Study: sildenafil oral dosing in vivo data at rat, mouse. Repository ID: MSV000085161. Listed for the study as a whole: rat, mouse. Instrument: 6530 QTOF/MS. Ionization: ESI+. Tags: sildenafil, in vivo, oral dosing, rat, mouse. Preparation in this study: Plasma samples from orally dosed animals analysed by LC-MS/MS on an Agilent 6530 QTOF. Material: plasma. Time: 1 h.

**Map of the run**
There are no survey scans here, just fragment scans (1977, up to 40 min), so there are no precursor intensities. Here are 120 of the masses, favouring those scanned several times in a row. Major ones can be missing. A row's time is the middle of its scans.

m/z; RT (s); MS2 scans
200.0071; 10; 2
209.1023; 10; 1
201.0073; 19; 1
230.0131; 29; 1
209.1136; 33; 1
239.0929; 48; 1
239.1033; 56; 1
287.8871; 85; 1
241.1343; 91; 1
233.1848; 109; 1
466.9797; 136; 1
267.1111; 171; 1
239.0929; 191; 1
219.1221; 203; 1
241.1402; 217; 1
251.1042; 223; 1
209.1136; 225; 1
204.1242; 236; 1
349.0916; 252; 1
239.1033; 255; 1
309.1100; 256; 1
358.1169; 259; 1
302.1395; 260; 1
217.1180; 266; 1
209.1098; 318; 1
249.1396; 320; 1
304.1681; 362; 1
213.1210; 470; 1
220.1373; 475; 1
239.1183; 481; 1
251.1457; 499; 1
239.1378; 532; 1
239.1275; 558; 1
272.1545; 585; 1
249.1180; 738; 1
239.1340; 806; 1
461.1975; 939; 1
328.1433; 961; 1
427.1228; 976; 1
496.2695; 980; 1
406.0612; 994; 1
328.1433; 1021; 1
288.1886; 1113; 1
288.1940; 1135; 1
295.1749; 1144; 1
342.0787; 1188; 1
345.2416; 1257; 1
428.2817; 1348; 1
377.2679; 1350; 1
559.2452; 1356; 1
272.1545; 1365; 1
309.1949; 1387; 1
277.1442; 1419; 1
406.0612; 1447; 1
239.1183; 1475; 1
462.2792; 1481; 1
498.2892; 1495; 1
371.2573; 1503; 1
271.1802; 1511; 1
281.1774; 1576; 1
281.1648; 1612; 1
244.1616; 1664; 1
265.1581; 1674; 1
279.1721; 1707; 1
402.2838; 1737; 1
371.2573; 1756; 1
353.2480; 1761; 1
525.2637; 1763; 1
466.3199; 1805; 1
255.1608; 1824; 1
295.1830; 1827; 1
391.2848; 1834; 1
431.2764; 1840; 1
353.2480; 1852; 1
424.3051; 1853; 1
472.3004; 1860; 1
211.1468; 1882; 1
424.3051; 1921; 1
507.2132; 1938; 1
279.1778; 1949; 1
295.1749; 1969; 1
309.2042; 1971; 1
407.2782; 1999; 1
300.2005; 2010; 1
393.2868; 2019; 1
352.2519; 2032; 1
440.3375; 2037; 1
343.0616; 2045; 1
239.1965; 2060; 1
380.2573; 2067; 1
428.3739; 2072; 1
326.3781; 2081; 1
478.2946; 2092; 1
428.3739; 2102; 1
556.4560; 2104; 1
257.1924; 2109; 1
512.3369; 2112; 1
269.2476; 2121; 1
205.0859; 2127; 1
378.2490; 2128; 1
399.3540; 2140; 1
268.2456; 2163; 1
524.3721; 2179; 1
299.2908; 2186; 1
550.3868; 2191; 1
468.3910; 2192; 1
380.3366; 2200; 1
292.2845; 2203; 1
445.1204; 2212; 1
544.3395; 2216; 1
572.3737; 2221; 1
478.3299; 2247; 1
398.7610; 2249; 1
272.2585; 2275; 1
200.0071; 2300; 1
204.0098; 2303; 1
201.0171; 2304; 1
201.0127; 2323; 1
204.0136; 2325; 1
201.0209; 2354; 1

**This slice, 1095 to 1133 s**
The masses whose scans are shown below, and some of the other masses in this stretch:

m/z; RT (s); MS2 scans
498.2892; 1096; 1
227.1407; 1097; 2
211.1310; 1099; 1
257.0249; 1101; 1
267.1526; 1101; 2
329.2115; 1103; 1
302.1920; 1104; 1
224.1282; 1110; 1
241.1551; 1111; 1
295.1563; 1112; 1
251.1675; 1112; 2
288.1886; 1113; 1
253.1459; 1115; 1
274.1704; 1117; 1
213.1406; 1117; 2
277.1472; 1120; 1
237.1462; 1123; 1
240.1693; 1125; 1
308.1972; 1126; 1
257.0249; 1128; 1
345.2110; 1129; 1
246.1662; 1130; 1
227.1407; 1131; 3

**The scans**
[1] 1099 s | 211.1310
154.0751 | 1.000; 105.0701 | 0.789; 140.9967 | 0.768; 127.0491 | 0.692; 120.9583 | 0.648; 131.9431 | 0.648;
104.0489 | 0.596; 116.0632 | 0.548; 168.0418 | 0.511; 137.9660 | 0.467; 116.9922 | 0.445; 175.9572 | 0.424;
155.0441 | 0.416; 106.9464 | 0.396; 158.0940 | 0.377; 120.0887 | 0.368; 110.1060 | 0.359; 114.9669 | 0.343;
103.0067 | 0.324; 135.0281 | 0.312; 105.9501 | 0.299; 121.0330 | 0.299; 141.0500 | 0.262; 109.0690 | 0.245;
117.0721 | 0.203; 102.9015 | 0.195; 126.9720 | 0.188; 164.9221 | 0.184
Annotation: Not annotated.

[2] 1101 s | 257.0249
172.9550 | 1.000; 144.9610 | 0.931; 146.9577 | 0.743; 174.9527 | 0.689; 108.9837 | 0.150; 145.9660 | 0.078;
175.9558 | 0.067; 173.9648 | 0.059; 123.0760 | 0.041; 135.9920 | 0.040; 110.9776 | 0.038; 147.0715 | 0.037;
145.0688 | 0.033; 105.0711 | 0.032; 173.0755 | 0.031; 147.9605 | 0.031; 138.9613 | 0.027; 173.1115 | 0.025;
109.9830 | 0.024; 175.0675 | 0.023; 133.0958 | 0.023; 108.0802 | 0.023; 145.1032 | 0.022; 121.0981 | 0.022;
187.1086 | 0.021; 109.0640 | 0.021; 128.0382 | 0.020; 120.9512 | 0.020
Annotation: Likely inorganic or metal-containing ion. Estimated probability 0.80.

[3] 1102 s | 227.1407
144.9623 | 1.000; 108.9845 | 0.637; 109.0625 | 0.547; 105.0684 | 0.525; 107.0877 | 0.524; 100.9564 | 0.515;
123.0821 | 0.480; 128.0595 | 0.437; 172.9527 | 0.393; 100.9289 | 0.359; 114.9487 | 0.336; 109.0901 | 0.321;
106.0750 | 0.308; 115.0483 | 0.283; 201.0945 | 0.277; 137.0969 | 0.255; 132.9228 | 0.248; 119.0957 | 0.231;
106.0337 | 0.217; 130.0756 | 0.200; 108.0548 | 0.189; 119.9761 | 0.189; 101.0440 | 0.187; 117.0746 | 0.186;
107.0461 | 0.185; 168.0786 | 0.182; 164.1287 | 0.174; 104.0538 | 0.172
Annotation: Small ions: 137.0969 C9H13O+.

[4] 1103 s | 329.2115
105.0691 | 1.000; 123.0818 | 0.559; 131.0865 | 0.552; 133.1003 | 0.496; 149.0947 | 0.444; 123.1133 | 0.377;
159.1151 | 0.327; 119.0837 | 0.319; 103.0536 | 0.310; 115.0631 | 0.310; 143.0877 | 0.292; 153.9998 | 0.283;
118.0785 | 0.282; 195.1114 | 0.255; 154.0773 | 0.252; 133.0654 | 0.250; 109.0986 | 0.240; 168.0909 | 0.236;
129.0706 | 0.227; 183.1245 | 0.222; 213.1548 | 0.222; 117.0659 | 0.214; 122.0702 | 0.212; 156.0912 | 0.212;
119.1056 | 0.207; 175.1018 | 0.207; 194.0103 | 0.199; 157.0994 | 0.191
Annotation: Ion formula C21H29O3+; adduct and structure open. Much of the strong signal is not assigned to this ion.

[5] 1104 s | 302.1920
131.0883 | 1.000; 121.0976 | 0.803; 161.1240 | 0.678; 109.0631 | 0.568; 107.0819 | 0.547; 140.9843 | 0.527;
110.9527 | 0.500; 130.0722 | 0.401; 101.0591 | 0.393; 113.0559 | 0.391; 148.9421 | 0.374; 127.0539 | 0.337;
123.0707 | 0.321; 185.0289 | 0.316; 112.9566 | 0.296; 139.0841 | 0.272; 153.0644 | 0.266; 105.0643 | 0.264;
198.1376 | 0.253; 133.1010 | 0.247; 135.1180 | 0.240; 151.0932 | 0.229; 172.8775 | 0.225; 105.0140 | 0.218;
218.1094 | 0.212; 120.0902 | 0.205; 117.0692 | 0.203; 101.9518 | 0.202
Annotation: Small ions: 135.1180 C10H15+, 133.1010 C10H13+, 127.0539 C10H7+, 121.0976 C4H13N2O2+, 107.0819 C3H11N2O2+.

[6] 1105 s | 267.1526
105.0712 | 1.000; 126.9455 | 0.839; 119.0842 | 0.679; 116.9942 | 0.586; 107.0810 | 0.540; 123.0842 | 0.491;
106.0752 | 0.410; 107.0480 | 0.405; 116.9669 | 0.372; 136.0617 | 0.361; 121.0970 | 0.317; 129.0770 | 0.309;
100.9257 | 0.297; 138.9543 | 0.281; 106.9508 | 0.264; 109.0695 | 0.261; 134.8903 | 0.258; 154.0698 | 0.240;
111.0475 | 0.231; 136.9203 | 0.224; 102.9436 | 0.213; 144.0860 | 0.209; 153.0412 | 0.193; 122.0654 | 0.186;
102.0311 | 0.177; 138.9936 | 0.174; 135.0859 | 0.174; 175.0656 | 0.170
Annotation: Small ions: 107.0810 C3H11N2O2+.

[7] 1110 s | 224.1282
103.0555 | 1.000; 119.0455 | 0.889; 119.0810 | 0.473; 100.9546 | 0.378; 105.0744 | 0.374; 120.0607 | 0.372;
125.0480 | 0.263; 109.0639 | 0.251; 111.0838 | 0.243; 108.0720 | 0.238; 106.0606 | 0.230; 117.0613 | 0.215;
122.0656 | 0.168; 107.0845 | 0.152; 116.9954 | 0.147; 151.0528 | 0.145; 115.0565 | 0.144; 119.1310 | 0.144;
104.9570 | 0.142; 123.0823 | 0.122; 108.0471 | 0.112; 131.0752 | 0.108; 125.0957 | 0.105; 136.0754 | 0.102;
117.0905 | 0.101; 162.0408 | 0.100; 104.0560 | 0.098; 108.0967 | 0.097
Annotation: Ion formula probably C12H18NO3+. Much of the strong signal is not assigned to this ion.

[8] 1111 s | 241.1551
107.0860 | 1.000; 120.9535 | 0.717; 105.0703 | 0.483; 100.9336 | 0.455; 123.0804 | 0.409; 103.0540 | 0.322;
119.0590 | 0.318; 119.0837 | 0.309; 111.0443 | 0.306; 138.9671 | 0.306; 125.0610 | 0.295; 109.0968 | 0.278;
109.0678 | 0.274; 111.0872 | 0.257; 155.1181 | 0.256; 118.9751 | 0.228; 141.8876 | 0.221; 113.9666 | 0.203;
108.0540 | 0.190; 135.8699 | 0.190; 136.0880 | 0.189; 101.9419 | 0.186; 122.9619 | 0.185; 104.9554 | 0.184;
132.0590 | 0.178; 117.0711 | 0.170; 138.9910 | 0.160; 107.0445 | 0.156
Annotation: Ion formula probably C12H21N2O3+. Much of the strong signal is not assigned to this ion.

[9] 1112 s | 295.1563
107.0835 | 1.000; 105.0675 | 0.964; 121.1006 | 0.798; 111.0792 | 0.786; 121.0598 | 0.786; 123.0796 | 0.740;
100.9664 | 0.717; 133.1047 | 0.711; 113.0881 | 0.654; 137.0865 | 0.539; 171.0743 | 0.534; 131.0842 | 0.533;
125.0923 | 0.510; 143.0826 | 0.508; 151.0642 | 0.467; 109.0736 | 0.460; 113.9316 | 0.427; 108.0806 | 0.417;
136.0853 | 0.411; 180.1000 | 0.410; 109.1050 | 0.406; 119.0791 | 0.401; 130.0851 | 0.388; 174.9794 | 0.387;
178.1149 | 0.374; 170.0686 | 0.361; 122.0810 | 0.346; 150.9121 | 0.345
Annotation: Small ions: 121.1006 C9H13+, 108.0806 C7H10N+.

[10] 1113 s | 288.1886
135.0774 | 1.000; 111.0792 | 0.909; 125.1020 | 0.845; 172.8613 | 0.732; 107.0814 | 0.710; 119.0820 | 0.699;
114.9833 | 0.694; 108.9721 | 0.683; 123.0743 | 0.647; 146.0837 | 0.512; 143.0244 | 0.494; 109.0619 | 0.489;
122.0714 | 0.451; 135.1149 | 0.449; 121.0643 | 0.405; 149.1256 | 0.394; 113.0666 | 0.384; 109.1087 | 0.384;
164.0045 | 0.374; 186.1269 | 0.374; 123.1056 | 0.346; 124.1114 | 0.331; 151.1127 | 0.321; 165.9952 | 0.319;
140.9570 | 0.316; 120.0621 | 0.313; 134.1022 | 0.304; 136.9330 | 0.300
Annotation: Small ions: 119.0820 C4H11N2O2+, 107.0814 C3H11N2O2+.

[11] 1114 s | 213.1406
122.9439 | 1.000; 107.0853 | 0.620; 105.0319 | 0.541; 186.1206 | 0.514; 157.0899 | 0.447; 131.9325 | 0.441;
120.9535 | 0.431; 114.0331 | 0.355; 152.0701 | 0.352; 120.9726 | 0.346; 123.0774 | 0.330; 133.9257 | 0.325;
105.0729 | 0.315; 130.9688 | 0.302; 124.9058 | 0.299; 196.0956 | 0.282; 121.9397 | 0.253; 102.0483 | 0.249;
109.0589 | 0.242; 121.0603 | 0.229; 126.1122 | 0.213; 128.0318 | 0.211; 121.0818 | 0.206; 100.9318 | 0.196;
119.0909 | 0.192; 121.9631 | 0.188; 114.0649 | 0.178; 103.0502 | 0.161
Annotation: Small ions: 107.0853 C8H11+.

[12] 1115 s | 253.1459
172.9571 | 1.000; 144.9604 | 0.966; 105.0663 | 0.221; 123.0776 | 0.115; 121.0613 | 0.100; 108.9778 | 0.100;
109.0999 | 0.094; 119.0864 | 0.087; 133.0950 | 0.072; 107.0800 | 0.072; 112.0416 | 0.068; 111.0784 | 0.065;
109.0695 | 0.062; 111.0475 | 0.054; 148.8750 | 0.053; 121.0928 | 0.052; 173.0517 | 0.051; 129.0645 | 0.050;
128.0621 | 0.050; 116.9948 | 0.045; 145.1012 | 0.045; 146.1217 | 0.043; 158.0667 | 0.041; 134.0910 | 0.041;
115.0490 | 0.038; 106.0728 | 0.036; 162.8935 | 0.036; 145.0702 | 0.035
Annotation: Small ions: 119.0864 C9H11+.

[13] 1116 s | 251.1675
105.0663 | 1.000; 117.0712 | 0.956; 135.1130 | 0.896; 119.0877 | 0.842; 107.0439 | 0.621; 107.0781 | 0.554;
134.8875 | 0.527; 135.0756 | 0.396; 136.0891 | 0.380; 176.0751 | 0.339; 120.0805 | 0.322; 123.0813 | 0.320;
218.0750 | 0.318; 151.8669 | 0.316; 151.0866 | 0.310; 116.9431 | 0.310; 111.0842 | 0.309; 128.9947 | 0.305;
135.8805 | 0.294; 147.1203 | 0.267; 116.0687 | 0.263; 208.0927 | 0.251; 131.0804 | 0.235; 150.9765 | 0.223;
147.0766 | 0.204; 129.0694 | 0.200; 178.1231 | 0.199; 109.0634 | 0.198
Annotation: Unassigned.

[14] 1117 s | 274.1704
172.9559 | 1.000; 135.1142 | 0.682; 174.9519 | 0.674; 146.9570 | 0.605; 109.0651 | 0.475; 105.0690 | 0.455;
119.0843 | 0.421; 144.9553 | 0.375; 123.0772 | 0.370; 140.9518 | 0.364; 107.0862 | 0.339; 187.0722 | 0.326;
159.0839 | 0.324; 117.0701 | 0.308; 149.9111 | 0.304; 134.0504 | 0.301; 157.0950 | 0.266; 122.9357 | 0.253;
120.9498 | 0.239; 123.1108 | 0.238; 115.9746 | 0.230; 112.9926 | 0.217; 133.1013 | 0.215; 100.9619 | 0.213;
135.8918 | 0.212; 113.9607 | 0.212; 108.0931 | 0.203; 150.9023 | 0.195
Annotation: Small ions: 107.0862 C8H11+.

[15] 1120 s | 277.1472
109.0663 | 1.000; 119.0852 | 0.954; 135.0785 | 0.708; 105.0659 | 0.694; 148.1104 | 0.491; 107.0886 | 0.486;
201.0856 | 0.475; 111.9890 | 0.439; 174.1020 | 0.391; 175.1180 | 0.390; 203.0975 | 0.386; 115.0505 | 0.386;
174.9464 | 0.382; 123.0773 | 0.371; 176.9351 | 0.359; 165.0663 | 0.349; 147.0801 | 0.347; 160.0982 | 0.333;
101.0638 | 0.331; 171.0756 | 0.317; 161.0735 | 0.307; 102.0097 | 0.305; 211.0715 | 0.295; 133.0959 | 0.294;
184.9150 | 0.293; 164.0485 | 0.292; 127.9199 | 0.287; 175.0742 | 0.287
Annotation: Small ions: 174.1020 C10H12N3+, 119.0852 C9H11+, 105.0659 C3H9N2O2+.

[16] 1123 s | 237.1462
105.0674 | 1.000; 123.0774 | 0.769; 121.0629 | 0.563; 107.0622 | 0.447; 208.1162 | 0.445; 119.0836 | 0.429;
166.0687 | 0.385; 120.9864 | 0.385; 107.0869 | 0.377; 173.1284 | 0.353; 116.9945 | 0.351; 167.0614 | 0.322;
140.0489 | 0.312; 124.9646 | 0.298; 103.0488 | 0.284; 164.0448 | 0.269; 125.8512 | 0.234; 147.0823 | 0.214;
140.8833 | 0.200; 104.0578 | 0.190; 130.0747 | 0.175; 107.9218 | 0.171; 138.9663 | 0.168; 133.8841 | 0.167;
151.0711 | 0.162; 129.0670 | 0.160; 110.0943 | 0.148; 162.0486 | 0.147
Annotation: Ion formula probably C12H22NaO3+. Much of the strong signal is not assigned to this ion.

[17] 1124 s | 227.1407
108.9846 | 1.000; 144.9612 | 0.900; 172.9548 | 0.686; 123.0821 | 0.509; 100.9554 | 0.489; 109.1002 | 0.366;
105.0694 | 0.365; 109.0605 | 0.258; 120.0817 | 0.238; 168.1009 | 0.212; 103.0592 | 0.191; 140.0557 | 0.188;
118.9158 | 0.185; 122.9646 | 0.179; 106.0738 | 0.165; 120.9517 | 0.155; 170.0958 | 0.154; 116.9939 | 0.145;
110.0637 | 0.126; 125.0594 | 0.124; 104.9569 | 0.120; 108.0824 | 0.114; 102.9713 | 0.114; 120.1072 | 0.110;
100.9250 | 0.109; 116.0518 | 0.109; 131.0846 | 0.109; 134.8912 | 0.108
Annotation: Small ions: 120.0817 C8H10N+, 105.0694 C8H9+.

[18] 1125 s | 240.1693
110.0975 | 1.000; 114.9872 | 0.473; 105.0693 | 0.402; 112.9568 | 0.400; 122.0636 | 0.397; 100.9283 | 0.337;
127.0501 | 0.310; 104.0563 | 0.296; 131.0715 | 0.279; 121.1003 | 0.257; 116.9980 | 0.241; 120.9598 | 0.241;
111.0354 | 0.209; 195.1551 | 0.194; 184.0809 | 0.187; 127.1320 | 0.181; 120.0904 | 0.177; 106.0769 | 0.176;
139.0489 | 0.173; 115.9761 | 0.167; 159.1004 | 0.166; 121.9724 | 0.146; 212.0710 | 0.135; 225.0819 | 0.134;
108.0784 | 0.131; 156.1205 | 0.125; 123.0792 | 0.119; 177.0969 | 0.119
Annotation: Small ions: 127.0501 C5H7N2O2+, 105.0693 C8H9+.

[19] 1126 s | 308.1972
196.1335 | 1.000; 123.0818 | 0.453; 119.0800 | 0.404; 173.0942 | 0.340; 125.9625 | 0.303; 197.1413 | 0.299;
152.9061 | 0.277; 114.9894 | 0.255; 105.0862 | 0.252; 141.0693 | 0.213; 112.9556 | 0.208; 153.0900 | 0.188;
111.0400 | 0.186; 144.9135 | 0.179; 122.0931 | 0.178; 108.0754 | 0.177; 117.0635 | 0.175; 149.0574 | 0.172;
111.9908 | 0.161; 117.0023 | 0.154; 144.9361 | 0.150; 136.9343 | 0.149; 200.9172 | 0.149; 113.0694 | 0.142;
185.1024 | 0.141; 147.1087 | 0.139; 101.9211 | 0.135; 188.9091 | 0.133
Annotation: Ion formula probably C16H26N3O3+. Much of the strong signal is not assigned to this ion.

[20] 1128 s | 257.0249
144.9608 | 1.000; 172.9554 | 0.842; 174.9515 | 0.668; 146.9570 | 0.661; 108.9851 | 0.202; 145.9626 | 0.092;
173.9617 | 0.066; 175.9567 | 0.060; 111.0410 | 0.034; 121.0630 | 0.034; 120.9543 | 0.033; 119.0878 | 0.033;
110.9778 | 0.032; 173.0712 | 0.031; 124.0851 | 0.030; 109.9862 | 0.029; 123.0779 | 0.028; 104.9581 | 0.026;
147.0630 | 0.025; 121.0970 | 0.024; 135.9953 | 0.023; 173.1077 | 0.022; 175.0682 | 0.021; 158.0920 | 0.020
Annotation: Likely inorganic or metal-containing ion. Estimated probability 0.80.

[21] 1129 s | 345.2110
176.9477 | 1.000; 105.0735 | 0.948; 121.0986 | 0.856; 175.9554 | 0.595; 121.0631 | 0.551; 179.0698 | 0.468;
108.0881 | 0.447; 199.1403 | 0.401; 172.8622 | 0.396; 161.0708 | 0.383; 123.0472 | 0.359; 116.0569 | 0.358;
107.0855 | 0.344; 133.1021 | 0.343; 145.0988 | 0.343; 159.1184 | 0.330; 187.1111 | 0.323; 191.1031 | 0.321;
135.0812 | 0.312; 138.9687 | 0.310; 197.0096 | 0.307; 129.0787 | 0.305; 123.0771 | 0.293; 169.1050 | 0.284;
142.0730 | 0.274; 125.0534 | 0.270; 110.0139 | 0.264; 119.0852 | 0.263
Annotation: Small ions: 135.0812 C9H11O+, 133.1021 C10H13+, 119.0852 C9H11+, 107.0855 C8H11+.

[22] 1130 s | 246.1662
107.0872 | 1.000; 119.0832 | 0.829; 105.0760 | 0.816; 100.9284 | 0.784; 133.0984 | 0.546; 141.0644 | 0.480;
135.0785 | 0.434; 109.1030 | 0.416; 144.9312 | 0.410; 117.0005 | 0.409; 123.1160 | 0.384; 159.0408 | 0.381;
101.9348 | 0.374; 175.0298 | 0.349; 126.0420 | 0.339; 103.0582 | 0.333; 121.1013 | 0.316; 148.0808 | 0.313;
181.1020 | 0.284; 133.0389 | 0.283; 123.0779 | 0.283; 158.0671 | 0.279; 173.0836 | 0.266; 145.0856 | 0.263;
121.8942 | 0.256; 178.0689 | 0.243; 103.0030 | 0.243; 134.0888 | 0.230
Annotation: No confident match or formula.

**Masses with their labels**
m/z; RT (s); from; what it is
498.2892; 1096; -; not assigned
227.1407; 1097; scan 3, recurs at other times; not assigned (perhaps background, or a peak's tail)
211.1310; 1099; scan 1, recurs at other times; not assigned (perhaps background, or a peak's tail)
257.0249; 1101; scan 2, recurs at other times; probably an inorganic or metal-containing ion (perhaps background, or a peak's tail)
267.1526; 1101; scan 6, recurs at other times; not assigned (perhaps background, or a peak's tail)
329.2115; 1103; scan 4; probably C21H29O3+ (the spectrum may be mixed)
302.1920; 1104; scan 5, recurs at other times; not assigned (perhaps background, or a peak's tail)
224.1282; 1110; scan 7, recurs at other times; tentatively C12H18NO3+ (the spectrum may be mixed) (perhaps background, or a peak's tail)
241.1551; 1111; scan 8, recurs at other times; tentatively C12H21N2O3+ (the spectrum may be mixed) (perhaps background, or a peak's tail)
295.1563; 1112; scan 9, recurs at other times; not assigned (perhaps background, or a peak's tail)
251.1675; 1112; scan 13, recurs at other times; not assigned (perhaps background, or a peak's tail)
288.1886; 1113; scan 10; not assigned
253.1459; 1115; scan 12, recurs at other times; not assigned (perhaps background, or a peak's tail)
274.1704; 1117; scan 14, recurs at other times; not assigned (perhaps background, or a peak's tail)
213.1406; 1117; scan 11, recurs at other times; not assigned (perhaps background, or a peak's tail)
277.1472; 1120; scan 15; not assigned
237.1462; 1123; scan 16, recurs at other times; tentatively C12H22NaO3+ (the spectrum may be mixed) (perhaps background, or a peak's tail)
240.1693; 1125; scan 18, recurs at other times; not assigned (perhaps background, or a peak's tail)
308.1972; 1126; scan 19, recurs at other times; tentatively C16H26N3O3+ (the spectrum may be mixed) (perhaps background, or a peak's tail)
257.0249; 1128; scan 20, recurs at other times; probably an inorganic or metal-containing ion (perhaps background, or a peak's tail)
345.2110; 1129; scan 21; not assigned
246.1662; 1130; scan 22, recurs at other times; not assigned (perhaps background, or a peak's tail)
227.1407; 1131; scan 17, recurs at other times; not assigned (perhaps background, or a peak's tail)